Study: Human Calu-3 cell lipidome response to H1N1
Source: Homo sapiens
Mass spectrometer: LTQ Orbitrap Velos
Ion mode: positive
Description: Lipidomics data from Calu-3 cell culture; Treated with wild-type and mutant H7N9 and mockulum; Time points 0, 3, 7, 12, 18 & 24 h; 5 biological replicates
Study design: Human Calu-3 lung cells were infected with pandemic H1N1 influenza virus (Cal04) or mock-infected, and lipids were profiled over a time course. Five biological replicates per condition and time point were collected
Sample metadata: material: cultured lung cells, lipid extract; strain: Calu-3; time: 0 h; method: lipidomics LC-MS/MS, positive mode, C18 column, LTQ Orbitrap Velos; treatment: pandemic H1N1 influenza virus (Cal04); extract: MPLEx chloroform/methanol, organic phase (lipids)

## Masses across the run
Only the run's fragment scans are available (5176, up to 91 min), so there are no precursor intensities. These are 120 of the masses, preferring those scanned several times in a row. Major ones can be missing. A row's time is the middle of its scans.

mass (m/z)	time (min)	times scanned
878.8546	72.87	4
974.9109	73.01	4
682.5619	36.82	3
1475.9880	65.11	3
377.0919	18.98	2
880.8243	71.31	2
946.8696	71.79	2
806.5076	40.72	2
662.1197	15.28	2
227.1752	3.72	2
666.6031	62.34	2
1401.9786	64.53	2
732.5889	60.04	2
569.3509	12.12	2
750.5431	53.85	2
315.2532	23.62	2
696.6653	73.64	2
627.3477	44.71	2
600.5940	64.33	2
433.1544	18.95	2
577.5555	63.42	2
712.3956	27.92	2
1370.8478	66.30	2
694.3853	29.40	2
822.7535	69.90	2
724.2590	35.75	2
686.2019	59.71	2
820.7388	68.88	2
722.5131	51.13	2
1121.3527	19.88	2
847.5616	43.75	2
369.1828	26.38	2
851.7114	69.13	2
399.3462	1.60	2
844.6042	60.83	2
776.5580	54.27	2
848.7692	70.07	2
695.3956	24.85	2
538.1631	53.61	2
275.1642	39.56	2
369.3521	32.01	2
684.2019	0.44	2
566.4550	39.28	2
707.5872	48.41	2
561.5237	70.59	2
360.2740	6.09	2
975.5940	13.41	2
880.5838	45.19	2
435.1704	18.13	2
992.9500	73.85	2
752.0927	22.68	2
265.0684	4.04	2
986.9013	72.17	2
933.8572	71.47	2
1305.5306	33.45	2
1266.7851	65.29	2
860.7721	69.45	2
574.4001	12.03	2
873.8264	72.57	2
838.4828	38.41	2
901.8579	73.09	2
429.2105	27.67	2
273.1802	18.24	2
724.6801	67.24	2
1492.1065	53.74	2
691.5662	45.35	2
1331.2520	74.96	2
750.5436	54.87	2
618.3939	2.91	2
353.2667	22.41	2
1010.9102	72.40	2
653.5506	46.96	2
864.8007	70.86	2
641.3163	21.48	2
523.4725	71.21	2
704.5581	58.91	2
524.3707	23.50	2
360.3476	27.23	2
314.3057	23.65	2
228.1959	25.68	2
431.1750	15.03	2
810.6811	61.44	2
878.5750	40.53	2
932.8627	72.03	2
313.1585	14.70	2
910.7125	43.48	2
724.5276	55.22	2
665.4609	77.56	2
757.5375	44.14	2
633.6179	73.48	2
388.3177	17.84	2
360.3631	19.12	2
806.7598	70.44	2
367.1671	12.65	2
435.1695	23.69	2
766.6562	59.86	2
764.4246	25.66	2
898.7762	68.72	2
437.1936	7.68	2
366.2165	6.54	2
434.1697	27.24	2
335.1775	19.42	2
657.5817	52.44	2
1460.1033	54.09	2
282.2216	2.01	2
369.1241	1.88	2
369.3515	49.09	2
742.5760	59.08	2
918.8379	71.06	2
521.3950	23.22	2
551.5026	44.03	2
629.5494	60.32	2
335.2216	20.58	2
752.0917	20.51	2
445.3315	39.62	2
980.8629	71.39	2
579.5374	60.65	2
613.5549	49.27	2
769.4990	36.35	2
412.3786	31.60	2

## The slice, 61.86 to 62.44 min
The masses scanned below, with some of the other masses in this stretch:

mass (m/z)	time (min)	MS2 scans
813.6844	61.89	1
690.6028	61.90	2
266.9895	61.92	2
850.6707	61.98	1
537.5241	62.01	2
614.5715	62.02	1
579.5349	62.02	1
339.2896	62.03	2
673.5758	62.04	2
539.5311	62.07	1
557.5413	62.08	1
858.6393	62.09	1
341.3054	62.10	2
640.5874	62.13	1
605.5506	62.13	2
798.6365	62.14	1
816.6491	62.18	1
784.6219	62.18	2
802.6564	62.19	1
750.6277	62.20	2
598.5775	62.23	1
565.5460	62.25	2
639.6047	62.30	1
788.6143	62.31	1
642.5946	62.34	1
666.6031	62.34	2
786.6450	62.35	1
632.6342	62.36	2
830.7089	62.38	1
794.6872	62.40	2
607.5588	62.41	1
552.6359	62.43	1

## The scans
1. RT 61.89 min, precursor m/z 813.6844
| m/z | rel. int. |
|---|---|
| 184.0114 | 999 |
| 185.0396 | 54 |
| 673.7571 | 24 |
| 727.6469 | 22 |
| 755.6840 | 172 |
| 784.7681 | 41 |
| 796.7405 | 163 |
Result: Ion formula probably C47H94N2O6P+. A better scan would help confirm this.

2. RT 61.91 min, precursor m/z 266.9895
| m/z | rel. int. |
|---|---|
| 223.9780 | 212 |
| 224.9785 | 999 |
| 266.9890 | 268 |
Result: Reads as inorganic or metal-containing ion.

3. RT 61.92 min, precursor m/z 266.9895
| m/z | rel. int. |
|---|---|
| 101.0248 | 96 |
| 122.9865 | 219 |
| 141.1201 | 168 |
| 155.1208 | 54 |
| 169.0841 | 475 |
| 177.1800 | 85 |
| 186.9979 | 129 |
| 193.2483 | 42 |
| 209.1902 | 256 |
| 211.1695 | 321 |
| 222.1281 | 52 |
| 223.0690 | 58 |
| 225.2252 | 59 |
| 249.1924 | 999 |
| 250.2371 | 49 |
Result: Reads as inorganic or metal-containing ion. A better scan would help confirm this.

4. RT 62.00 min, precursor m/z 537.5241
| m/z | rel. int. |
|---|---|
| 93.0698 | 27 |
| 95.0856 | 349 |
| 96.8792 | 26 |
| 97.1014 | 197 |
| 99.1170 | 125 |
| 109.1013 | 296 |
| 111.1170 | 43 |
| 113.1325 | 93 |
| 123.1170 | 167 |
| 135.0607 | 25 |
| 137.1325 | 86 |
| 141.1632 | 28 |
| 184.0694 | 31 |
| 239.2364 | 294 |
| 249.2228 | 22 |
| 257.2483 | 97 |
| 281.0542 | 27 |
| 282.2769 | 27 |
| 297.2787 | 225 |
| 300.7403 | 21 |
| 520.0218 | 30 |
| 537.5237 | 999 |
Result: Tentative formulas, best first: C35H69O3+, score 0.82. If right, neutral C35H68O3, [M+H]+. Under C35H69O3+: peaks explained: 297.2787 C19H37O2+, 257.2483 C16H33O2+, 239.2364 C16H31O+, 141.1632 C10H21+, 137.1325 C10H17+, 123.1170 C9H15+, 113.1325 C8H17+, 111.1170 C8H15+, 109.1013 C8H13+, 99.1170 C7H15+, 97.1014 C7H13+, 95.0856 C7H11+, 93.0698 C7H9+. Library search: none.

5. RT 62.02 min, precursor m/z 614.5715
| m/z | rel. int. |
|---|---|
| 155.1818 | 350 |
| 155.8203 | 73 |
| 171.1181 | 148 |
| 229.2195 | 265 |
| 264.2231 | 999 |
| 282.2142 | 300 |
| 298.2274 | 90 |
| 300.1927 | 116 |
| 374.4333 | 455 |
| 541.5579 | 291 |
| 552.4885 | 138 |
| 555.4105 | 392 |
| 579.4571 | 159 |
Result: Ion formula probably C37H76NO5+. A better scan would help confirm this.

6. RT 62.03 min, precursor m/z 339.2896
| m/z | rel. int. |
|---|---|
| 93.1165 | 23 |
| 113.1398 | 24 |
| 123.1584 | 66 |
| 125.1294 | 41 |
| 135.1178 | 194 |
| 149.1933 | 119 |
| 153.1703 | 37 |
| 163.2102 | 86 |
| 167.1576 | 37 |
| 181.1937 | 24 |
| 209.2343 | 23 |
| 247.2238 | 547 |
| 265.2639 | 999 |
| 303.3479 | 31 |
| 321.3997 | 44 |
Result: Ion formula probably C21H39O3+. A better scan would help confirm this.

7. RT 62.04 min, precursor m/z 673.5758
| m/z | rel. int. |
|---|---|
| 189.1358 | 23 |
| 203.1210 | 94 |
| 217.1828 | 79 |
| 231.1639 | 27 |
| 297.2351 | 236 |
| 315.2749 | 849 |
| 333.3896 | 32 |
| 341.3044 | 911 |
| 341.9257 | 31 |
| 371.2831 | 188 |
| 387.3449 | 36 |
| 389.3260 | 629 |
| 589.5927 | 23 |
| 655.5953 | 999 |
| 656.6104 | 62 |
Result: Ion formula probably C43H77O5+. Some main peaks are unassigned, so the spectrum may be mixed.

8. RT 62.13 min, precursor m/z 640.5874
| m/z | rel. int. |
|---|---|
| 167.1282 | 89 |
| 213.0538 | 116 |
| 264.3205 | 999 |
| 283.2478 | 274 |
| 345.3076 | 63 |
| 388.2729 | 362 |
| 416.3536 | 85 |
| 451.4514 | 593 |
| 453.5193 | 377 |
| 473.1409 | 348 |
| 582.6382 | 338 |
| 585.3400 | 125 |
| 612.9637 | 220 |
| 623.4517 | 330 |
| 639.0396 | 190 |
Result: Ion formula probably C39H78NO5+.

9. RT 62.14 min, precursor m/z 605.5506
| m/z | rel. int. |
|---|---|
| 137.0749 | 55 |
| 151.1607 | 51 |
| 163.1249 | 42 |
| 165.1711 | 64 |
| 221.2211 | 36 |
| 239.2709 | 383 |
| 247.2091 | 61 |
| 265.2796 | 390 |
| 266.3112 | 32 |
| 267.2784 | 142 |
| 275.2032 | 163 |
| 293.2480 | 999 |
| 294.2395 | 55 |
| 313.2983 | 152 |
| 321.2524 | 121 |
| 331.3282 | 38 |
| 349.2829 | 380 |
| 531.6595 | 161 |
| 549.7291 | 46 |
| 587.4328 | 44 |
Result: Ion formula probably C39H73O4+.

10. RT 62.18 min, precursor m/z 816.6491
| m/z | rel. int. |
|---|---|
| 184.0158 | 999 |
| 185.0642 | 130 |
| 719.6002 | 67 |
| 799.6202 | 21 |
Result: A weak lead: PC 38:1, C46H90NO8P, [M+H]+. A better scan would help confirm this.
Annotated peaks: 184.0158: C7H7NO3P+

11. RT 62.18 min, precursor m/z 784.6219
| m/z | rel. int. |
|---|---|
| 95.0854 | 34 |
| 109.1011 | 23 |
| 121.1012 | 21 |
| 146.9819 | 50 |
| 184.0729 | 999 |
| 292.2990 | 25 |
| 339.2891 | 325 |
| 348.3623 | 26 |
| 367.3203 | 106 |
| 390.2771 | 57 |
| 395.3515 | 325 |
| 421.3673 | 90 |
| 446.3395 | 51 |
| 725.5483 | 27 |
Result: Probably PE O-40:3, C45H86NO7P, as [M+H]+.
Annotated peaks: 184.0729: C5H15NO4P+; 339.2891: C21H39O3+; 367.3203: C23H43O3+; 390.2771: C20H41NO4P+; 395.3515: C25H47O3+; 421.3673: C27H49O3+; 446.3395: C24H49NO4P+

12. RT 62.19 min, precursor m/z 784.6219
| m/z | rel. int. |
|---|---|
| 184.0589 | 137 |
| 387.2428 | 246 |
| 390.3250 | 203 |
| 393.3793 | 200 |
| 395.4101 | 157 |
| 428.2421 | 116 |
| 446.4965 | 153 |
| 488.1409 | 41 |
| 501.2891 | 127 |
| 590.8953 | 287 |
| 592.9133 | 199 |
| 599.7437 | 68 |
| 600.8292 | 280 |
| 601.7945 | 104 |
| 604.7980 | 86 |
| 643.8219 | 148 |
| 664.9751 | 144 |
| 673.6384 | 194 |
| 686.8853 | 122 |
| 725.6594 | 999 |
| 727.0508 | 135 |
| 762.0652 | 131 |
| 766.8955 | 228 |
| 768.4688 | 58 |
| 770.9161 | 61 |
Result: Ion formula probably C45H87NO7P+.

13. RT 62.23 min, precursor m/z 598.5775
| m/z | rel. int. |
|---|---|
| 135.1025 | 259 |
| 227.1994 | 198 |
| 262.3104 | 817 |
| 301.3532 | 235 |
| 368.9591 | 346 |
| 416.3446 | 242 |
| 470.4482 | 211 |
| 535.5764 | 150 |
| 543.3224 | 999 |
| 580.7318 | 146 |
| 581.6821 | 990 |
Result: Ion formula probably C37H76NO4+. A better scan would help confirm this.

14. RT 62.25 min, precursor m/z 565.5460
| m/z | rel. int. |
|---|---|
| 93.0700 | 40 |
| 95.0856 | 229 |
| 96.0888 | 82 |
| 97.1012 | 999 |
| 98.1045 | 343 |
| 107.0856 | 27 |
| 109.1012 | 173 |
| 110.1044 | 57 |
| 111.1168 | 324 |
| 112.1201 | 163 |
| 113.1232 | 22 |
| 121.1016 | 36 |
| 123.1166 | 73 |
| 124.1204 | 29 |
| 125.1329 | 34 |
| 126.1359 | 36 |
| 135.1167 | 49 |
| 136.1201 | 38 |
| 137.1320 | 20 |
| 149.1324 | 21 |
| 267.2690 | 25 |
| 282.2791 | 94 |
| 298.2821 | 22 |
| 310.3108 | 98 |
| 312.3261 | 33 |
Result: Low-mass fragments fit 123.1166 C9H15+, 111.1168 C8H15+, 109.1012 C8H13+, 97.1012 C7H13+, 95.0856 C7H11+. Formula: undetermined. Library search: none.

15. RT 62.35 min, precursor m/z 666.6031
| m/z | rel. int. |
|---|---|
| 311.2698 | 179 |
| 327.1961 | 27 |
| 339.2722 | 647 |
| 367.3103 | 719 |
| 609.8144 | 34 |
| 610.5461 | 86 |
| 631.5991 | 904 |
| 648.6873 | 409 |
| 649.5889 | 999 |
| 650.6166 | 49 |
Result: The ion is C41H80NO5+. A better scan would help confirm this. Some main peaks are unassigned, so the spectrum may be mixed.

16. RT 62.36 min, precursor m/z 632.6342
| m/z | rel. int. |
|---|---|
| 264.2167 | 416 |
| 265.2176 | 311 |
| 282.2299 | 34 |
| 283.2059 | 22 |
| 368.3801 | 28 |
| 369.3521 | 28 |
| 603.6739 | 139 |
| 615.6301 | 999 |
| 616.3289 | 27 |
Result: Probably Cer 42:1;O2, C42H83NO3, as [M+H-H2O]+. A better scan would help confirm this.

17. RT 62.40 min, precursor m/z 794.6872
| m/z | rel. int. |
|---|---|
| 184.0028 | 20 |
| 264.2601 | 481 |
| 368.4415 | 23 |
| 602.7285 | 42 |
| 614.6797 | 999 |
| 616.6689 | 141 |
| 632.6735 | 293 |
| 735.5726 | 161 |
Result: The ion is C48H92NO7+. A better scan would help confirm this.

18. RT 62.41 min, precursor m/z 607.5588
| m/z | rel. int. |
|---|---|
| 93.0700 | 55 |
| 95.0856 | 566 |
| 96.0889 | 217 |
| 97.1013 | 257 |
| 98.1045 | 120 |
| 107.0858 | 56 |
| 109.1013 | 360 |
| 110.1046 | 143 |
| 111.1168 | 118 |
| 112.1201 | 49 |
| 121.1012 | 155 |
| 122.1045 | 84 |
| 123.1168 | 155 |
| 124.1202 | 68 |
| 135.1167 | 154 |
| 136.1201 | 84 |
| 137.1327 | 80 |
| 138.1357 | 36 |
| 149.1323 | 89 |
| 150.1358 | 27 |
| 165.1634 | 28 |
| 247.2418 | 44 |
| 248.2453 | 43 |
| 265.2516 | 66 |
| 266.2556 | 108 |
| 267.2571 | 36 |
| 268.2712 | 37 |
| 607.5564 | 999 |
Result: Low-mass fragments fit 149.1323 C11H17+, 137.1327 C10H17+, 135.1167 C10H15+, 123.1168 C9H15+, 121.1012 C9H13+, 111.1168 C8H15+, 109.1013 C8H13+, 107.0858 C8H11+, 97.1013 C7H13+, 95.0856 C7H11+, 93.0700 C7H9+. Formula: undetermined. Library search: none.

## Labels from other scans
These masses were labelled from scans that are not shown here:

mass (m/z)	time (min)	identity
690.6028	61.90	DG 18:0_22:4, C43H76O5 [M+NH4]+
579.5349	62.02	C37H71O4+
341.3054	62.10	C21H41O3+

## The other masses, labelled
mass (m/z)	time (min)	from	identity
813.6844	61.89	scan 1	tentatively C47H94N2O6P+
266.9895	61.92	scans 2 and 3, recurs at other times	probably an inorganic or metal-containing ion (perhaps background, or a peak's tail)
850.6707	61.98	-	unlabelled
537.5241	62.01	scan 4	unlabelled
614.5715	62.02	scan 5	tentatively C37H76NO5+
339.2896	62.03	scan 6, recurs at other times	tentatively C21H39O3+ (perhaps background, or a peak's tail)
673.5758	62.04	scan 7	tentatively C43H77O5+ (the spectrum may be mixed)
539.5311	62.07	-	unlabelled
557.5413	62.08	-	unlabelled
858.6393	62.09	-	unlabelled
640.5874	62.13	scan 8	tentatively C39H78NO5+
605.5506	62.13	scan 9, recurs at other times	tentatively C39H73O4+ (perhaps background, or a peak's tail)
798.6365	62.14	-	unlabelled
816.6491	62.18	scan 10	tentatively PC 38:1, C46H90NO8P [M+H]+
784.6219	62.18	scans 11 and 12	likely PE O-40:3, C45H86NO7P [M+H]+
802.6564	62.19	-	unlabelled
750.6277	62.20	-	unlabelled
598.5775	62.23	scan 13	tentatively C37H76NO4+
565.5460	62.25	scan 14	unlabelled
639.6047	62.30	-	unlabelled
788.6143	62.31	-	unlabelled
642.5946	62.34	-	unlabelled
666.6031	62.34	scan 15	probably C41H80NO5+ (the spectrum may be mixed)
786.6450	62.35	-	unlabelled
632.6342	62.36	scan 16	likely Cer 42:1;O2, C42H83NO3 [M+H-H2O]+
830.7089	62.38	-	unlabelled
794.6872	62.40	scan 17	probably C48H92NO7+
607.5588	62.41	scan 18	unlabelled
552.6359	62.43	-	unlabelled